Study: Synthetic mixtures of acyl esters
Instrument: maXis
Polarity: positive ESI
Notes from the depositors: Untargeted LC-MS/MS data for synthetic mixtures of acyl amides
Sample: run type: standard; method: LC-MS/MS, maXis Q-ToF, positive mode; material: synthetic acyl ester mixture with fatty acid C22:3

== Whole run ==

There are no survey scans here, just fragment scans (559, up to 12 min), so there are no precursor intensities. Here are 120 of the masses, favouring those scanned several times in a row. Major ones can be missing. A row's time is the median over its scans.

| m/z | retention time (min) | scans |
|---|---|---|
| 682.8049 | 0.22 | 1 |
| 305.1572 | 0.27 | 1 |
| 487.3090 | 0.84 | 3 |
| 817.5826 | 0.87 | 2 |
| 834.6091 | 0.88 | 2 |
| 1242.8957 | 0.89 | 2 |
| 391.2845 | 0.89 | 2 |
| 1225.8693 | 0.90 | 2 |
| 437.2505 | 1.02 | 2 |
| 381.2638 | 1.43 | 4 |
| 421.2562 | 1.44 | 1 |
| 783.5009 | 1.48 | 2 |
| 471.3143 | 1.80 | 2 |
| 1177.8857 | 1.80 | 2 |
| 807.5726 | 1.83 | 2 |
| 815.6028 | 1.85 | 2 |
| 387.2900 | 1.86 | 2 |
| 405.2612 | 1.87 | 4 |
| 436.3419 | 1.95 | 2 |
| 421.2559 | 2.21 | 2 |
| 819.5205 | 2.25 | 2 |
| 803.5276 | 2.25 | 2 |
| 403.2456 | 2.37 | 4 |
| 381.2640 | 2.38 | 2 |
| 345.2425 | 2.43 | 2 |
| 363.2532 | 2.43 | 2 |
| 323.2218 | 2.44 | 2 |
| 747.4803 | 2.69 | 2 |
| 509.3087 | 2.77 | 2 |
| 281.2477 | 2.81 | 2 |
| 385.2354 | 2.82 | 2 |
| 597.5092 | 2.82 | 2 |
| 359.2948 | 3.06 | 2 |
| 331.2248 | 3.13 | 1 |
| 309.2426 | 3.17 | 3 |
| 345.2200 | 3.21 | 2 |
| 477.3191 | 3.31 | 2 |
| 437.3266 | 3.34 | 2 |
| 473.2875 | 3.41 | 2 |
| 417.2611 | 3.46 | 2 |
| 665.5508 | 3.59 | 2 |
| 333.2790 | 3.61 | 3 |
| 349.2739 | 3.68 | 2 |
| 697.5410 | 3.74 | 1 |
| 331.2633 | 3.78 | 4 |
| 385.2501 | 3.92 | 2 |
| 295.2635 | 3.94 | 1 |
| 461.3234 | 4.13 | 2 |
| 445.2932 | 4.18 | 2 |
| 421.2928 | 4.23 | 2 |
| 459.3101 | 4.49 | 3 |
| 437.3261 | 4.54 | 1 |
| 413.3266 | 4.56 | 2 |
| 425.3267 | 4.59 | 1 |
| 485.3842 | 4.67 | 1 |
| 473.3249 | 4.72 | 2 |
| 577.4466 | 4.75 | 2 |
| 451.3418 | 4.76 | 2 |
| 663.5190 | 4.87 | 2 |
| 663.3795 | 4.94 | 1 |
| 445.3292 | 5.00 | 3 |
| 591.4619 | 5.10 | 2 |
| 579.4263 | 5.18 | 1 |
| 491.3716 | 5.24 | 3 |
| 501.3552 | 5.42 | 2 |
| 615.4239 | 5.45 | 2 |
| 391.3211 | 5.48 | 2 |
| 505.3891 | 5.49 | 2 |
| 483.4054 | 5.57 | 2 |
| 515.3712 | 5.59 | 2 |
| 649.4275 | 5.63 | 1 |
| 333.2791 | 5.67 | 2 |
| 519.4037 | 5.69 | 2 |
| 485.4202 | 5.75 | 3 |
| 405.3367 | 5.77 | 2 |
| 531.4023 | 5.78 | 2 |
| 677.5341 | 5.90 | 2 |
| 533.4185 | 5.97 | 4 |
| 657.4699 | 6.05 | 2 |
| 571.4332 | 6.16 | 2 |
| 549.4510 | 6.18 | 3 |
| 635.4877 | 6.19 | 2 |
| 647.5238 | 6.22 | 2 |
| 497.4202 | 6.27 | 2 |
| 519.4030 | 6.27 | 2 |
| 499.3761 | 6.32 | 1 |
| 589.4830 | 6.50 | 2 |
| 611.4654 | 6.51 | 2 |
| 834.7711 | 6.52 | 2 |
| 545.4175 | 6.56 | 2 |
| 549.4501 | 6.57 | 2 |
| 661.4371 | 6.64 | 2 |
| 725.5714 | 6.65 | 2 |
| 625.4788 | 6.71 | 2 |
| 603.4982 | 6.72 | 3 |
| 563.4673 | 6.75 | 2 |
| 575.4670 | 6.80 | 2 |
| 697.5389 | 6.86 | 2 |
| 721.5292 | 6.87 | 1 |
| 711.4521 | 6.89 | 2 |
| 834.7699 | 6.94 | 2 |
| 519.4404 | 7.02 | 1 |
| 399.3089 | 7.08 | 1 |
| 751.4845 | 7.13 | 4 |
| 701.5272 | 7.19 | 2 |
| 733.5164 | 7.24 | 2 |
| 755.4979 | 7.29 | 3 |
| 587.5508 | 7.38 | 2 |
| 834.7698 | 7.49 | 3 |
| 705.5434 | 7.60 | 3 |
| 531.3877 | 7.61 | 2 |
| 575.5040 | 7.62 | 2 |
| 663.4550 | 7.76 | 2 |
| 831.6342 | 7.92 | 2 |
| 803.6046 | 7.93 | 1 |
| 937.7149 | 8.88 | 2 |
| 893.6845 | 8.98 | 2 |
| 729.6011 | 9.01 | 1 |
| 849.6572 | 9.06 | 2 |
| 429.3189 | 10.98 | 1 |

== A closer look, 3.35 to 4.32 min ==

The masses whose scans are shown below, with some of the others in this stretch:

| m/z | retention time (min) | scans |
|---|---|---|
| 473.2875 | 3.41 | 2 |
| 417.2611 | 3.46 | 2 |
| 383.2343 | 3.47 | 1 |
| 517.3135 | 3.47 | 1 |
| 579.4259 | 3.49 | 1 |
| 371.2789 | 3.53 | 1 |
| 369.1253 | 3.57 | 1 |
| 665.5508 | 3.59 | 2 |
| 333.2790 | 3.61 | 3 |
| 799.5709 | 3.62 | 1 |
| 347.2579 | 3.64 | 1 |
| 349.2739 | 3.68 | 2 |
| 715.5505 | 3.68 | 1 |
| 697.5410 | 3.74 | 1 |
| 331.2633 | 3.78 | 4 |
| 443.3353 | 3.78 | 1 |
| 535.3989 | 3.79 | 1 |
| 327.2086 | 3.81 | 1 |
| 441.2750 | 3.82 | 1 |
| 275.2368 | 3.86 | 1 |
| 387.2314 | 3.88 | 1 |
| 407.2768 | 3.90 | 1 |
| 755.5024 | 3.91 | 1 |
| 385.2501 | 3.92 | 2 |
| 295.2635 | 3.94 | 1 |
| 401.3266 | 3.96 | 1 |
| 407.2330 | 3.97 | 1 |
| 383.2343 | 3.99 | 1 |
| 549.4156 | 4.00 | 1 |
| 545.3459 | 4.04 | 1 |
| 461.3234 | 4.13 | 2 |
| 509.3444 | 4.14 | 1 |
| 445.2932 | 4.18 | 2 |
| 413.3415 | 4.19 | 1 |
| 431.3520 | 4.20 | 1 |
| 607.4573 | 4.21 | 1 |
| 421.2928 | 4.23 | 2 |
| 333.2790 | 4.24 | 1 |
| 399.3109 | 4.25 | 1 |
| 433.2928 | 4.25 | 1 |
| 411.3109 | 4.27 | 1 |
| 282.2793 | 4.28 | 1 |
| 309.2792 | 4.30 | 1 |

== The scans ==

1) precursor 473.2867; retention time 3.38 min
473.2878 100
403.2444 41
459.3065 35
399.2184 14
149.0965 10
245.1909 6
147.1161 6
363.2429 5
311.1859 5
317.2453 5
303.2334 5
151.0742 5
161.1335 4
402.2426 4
Tentative composition C26H42NaO6+. This scan alone may not settle the call.
Peak assignments: 149.0965 = C10H13O+ | 151.0742 = C9H11O2+ | 311.1859 = C17H27O5+ | 317.2453 = C19H34NaO2+ | 403.2444 = C22H36NaO5+ | 473.2878 = precursor

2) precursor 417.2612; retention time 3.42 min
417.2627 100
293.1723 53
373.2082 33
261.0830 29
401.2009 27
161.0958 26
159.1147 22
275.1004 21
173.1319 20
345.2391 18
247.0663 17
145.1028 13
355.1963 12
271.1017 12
C23H38NaO5+; most likely C23H38O5 as [M+Na]+. No structure assigned.

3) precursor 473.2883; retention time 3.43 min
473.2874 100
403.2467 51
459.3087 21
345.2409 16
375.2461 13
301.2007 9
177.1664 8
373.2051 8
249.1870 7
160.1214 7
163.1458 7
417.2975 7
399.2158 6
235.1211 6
Tentative composition C26H42NaO6+. This scan alone may not settle the call.
Peak assignments: 301.2007 = C16H29O5+ | 403.2467 = C24H35O5+ | 417.2975 = C24H42NaO4+ | 473.2874 = precursor

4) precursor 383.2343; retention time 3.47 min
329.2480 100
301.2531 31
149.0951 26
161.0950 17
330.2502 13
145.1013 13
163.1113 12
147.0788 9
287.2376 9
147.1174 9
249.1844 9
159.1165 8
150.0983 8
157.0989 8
Small ions: 163.1113 C11H15O+.

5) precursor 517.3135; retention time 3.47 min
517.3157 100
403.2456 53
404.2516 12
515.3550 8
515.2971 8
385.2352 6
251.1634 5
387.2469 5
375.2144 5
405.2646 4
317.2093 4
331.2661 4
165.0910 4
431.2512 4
Tentative composition C28H46NaO7+.
Peak assignments: 165.0910 = C10H13O2+ | 251.1634 = C15H23O3+ | 317.2093 = C18H30NaO3+ | 375.2144 = C20H32NaO5+ | 385.2352 = C22H34NaO4+ | 403.2456 = C22H36NaO5+ | 517.3157 = precursor

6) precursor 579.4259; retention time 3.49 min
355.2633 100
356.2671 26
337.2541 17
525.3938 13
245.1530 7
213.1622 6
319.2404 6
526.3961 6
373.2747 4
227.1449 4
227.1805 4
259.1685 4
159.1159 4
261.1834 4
C34H59O7+; most likely C34H58O7 as [M+H]+. No structure assigned. Much of the strong signal is not assigned to this ion.

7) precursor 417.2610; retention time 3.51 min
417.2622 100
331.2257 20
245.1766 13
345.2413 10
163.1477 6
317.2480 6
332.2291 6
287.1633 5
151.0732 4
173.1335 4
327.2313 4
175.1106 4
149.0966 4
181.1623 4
Tentative composition C23H38NaO5+. This scan alone may not settle the call.
Peak assignments: 149.0966 = C10H13O+ | 151.0732 = C7H12NaO2+ | 175.1106 = C12H15O+ | 317.2480 = C21H33O2+ | 327.2313 = C22H31O2+ | 331.2257 = C21H31O3+ | 345.2413 = C22H33O3+ | 417.2622 = precursor

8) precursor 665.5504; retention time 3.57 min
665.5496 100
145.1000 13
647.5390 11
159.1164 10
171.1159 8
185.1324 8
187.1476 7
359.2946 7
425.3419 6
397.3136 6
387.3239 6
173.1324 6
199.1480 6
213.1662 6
Tentative composition C44H73O4+.

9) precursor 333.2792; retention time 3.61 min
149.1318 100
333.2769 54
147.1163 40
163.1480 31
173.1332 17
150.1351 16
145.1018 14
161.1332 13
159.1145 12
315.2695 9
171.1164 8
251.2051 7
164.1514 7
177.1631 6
Composition C22H37O2+; not identified further. Possibly formed in the source.
Peak assignments: 171.1164 = C13H15+ | 173.1332 = C13H17+ | 177.1631 = C13H21+ | 333.2769 = precursor

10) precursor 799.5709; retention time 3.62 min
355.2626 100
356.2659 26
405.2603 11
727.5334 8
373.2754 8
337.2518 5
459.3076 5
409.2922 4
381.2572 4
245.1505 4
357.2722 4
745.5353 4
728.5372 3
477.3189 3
[M+H]+ of C48H78O9; a weak lead is CC(CCC(=O)OC1CCC2(C)C(C1)CC(O)C1C2CC(O)C2(C)C(C(C)CCC(=O)O)CCC12)C1CCC2C3C(O)CC4CC(O)CCC4(C)C3CC(O)C12C or something close to it. This scan alone may not settle the call.
Candidates for C48H78O9 [M+H]+, with the chance of each: CC(CCC(=O)OC1CCC2(C)C(C1)CC(O)C1C2CC(O)C2(C)C(C(C)CCC(=O)O)CCC12)C1CCC2C3C(O)CC4CC(O)CCC4(C)C3CC(O)C12C (28%) | CC(CCC(=O)OC(=O)CCC(C)C1CCC2C3C(O)CC4CC(O)CCC4(C)C3CC(O)C12C)C1CCC2C3C(O)CC4CC(O)CCC4(C)C3CC(O)C12C (23%) | not listed (49%)
Peak assignments: 337.2518 = C24H33O+ | 355.2626 = C24H35O2+ | 381.2572 = C29H33+

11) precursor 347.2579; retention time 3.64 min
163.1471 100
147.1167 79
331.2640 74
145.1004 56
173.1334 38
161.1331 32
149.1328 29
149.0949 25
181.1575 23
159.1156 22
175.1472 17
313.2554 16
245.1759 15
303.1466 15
C22H35O3+; most likely C22H34O3 as [M+H]+. No structure assigned.
Peak assignments: 175.1472 = C13H19+ | 181.1575 = C12H21O+

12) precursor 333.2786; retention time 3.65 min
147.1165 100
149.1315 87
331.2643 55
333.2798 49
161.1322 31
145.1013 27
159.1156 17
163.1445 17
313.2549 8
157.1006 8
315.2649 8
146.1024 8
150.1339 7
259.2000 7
Composition C22H37O2+; not identified further.
Peak assignments: 157.1006 = C12H13+ | 333.2798 = precursor

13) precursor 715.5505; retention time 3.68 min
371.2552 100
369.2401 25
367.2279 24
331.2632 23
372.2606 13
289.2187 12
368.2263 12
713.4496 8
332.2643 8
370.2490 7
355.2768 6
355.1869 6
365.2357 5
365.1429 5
Tentative composition C44H75O7+. Another ion of the same compound would help confirm this.

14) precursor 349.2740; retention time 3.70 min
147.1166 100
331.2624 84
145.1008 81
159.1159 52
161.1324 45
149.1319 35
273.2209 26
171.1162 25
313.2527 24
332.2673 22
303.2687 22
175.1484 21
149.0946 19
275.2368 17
Composition C22H37O3+; not identified further.
Peak assignments: 171.1162 = C13H15+ | 175.1484 = C13H19+ | 273.2209 = C19H29O+ | 275.2368 = C19H31O+ | 303.2687 = C21H35O+ | 313.2527 = C22H33O+ | 331.2624 = C22H35O2+

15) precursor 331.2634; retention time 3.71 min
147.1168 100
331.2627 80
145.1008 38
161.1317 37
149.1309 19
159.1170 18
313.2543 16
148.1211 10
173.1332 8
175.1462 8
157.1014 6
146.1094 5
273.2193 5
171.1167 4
Composition C22H35O2+; not identified further.
Peak assignments: 157.1014 = C12H13+ | 171.1167 = C13H15+ | 173.1332 = C13H17+ | 331.2627 = precursor

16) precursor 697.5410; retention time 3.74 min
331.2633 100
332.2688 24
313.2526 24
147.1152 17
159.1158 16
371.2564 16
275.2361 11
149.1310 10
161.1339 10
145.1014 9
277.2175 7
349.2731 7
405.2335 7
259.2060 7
Tentative composition C44H73O6+.
Peak assignments: 259.2060 = C18H27O+ | 275.2361 = C19H31O+ | 313.2526 = C22H33O+ | 331.2633 = C22H35O2+ | 349.2731 = C22H37O3+

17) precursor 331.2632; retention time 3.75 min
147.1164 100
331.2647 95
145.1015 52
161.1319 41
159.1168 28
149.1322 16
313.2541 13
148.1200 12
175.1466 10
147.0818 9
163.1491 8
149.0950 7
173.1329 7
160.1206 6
Composition C22H35O2+; not identified further.
Peak assignments: 149.0950 = C10H13O+ | 173.1329 = C13H17+ | 331.2647 = precursor

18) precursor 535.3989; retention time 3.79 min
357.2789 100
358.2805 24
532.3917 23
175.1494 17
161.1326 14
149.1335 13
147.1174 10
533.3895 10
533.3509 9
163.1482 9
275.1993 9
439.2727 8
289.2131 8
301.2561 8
Tentative composition C32H55O6+.
Peak assignments: 275.1993 = C18H27O2+ | 357.2789 = C24H37O2+

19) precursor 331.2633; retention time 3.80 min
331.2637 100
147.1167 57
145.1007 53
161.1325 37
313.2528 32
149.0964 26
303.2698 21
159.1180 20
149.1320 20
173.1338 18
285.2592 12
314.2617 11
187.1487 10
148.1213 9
Composition C22H35O2+; not identified further.
Peak assignments: 149.0964 = C10H13O+ | 187.1487 = C14H19+ | 313.2528 = C22H33O+ | 331.2637 = precursor

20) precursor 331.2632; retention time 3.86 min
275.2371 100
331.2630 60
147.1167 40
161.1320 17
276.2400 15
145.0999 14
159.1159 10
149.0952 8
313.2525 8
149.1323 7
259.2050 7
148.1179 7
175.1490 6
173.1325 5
Composition C22H35O2+; not identified further.
Candidates for C22H34O2 [M+H]+, with the chance of each: C=C1CC2CCCCC2(C)C2CCC3(C)CC4OCCOC4C3C12 (6%) | C=C1CC2C3C4OCCOC4CC3(C)CCC2C2(C)CCCCC12 (5%) | not listed (89%)
Peak assignments: 149.0952 = C10H13O+ | 173.1325 = C13H17+ | 259.2050 = C18H27O+ | 275.2371 = C19H31O+ | 313.2525 = C22H33O+ | 331.2630 = precursor

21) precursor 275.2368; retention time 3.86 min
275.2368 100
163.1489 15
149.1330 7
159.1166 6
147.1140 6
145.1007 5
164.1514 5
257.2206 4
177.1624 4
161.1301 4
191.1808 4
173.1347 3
Composition C19H31O+; not identified further.
Candidates for C19H30O [M+H]+, with the chance of each: CC12CCCC1C1CCC3CC(=O)CCC3(C)C1CC2 (11%) | CC12CCCC1C1CC=C3CC(O)CCC3(C)C1CC2 (10%) | (5alpha)-androstan-17-one, CC12CCC3C(CCC4CCCCC43C)C1CCC2=O (5%) | not listed (74%)

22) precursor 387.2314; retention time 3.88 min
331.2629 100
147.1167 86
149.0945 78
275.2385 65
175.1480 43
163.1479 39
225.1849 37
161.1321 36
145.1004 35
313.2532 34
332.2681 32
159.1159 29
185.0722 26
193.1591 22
Unassigned.

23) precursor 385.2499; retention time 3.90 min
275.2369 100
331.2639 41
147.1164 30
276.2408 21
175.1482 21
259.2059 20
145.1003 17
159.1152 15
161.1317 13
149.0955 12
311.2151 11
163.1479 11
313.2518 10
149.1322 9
Tentative composition C22H38ClO3+. Another ion of the same compound would help confirm this.
Peak assignments: 149.0955 = C10H13O+ | 175.1482 = C13H19+ | 275.2369 = C19H31O+ | 313.2518 = C22H33O+

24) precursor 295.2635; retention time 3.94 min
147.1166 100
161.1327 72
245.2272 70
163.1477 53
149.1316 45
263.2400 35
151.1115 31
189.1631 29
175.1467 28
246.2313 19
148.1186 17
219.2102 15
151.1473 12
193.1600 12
C19H35O2+; most likely C19H34O2 as [M+H]+. No structure assigned. Class: Fatty Acyls.
Peak assignments: 151.1115 = C10H15O+ | 151.1473 = C11H19+ | 219.2102 = C16H27+

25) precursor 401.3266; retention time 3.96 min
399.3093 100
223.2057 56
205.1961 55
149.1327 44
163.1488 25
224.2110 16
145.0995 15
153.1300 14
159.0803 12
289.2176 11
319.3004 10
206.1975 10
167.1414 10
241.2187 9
C23H45O5+; most likely C23H44O5 as [M+H]+. No structure assigned.

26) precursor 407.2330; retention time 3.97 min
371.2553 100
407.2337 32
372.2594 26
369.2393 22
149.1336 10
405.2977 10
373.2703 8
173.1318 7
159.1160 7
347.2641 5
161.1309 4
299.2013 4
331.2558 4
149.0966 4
Tentative composition C22H37ClNaO3+.
Peak assignments: 173.1318 = C13H17+ | 371.2553 = C22H36NaO3+ | 407.2337 = precursor

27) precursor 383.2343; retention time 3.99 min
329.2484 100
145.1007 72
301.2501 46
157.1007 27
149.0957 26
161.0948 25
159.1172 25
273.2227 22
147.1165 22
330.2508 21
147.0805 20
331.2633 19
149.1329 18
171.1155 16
Small ions: 157.1007 C12H13+, 149.0957 C10H13O+.

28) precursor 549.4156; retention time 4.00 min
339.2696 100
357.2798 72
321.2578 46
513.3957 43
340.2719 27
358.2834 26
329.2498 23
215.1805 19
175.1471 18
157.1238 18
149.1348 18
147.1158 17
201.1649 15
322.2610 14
Tentative composition C33H57O6+.

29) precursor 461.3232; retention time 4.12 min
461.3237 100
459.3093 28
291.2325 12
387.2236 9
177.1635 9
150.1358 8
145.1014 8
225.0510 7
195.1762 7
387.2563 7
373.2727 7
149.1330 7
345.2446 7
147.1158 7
Unassigned.

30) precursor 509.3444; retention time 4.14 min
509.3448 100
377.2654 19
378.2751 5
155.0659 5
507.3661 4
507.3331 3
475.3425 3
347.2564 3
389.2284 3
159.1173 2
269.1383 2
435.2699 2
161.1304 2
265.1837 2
Not annotated.

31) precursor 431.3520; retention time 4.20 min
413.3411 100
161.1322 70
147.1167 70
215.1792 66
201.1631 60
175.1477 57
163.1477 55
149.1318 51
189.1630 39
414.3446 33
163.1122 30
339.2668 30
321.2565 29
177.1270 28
Level 3: related to the [M+H-H2O]+ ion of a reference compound, COC(=O)CCC(C)C1CCC2C3C(O)CC4CC(O)CCC4(C)C3CCC12C, with +C3H6 (+42.0470 Da). Ion formula C28H47O3+. Treat the relationship as a lead only.
Peak assignments: 163.1122 = C11H15O+ | 175.1477 = C13H19+ | 177.1270 = C12H17O+ | 189.1630 = C14H21+ | 201.1631 = C15H21+ | 215.1792 = C16H23+ | 413.3411 = C28H45O2+

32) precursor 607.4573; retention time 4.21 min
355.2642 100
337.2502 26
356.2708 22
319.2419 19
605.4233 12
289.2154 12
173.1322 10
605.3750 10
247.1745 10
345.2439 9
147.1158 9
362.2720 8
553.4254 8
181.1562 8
Composition C36H63O7+; not identified further. Much of the strong signal is not assigned to this ion.

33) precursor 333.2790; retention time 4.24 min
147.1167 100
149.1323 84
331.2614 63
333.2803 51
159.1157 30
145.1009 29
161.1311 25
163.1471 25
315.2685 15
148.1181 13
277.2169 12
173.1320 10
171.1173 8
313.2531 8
Composition C22H37O2+; not identified further.
Peak assignments: 171.1173 = C13H15+ | 173.1320 = C13H17+ | 315.2685 = C22H35O+ | 333.2803 = precursor

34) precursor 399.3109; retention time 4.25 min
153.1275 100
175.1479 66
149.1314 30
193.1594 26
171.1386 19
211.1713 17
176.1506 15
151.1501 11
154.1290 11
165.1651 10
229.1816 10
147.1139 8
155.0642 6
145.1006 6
Tentative composition C23H43O5+.
Peak assignments: 153.1275 = C10H17O+ | 171.1386 = C10H19O2+ | 175.1479 = C13H19+ | 193.1594 = C13H21O+

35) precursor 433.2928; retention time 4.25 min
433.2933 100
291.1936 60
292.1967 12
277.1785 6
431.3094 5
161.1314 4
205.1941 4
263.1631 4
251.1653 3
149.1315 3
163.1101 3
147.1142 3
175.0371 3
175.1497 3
C24H42NaO5+; most likely C24H42O5 as [M+Na]+. No structure assigned. Another ion of the same compound would help confirm this.
Peak assignments: 175.0371 = C8H8NaO3+ | 205.1941 = C15H25+ | 263.1631 = C16H23O3+ | 277.1785 = C17H25O3+ | 291.1936 = C16H28NaO3+ | 433.2933 = precursor

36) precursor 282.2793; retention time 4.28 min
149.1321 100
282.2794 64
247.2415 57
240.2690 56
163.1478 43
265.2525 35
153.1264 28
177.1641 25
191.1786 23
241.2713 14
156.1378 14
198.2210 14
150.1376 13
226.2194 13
C18H36NO+; most likely C18H35NO as [M+H]+. No structure assigned.
Peak assignments: 153.1264 = C10H17O+ | 156.1378 = C9H18NO+ | 198.2210 = C13H28N+ | 240.2690 = C16H34N+ | 247.2415 = C18H31+ | 265.2525 = C18H33O+ | 282.2794 = precursor

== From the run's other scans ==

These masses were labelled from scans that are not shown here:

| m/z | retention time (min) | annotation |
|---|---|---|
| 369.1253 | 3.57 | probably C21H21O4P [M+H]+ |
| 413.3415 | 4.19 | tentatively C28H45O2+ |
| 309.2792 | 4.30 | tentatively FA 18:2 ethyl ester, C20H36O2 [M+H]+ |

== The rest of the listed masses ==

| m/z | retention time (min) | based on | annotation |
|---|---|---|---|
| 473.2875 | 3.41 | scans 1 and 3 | tentatively C26H42NaO6+ |
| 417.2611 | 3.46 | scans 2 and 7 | probably C23H38O5 [M+Na]+ |
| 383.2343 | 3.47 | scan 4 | unlabelled |
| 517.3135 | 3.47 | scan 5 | tentatively C28H46NaO7+ |
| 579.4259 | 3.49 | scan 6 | probably C34H58O7 [M+H]+ (the spectrum may be mixed) |
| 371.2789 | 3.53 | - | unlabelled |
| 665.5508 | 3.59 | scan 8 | tentatively C44H73O4+ |
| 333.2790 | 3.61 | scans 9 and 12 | probably C22H37O2+ |
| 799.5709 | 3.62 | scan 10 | tentatively CC(CCC(=O)OC1CCC2(C)C(C1)CC(O)C1C2CC(O)C2(C)C(C(C)CCC(=O)O)CCC12)C1CCC2C3C(O)CC4CC(O)CCC4(C)C3CC(O)C12C or an isomer, C48H78O9 [M+H]+ |
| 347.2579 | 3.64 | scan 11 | probably C22H34O3 [M+H]+ |
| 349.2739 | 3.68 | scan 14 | C22H37O3+ |
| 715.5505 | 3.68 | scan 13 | tentatively C44H75O7+ |
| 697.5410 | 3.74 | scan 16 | tentatively C44H73O6+ |
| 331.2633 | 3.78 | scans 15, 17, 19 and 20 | C22H35O2+ |
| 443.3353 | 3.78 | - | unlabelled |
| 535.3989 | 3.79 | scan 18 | tentatively C32H55O6+ |
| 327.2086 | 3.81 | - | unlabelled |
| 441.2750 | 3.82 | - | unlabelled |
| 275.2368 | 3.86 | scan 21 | C19H31O+ |
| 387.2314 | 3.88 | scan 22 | unlabelled |
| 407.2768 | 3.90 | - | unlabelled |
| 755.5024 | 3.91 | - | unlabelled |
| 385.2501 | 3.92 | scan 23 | tentatively C22H38ClO3+ |
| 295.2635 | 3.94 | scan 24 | probably C19H34O2 [M+H]+ |
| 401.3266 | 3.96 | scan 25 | probably C23H44O5 [M+H]+ |
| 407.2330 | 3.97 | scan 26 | tentatively C22H37ClNaO3+ |
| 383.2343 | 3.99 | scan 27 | unlabelled |
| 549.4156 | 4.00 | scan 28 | tentatively C33H57O6+ |
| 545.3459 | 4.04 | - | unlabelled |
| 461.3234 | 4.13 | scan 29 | unlabelled |
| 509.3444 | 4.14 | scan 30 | unlabelled |
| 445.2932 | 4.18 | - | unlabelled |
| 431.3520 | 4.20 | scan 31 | C28H47O3+ |
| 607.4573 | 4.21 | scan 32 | probably C36H63O7+ (the spectrum may be mixed) |
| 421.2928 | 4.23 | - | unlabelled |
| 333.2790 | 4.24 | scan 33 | C22H37O2+ |
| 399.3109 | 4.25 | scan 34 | tentatively C23H43O5+ |
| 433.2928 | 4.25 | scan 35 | probably C24H42O5 [M+Na]+ |
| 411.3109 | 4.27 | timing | probably [M+H]+ of the molecule that gives 433.2928 (C24H42O5) |
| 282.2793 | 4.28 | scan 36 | probably C18H35NO [M+H]+ |

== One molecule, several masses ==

- At 4.25 min, 2 masses probably come from one molecule, C24H42O5: 433.2928 [M+Na]+ and 411.3109 [M+H]+.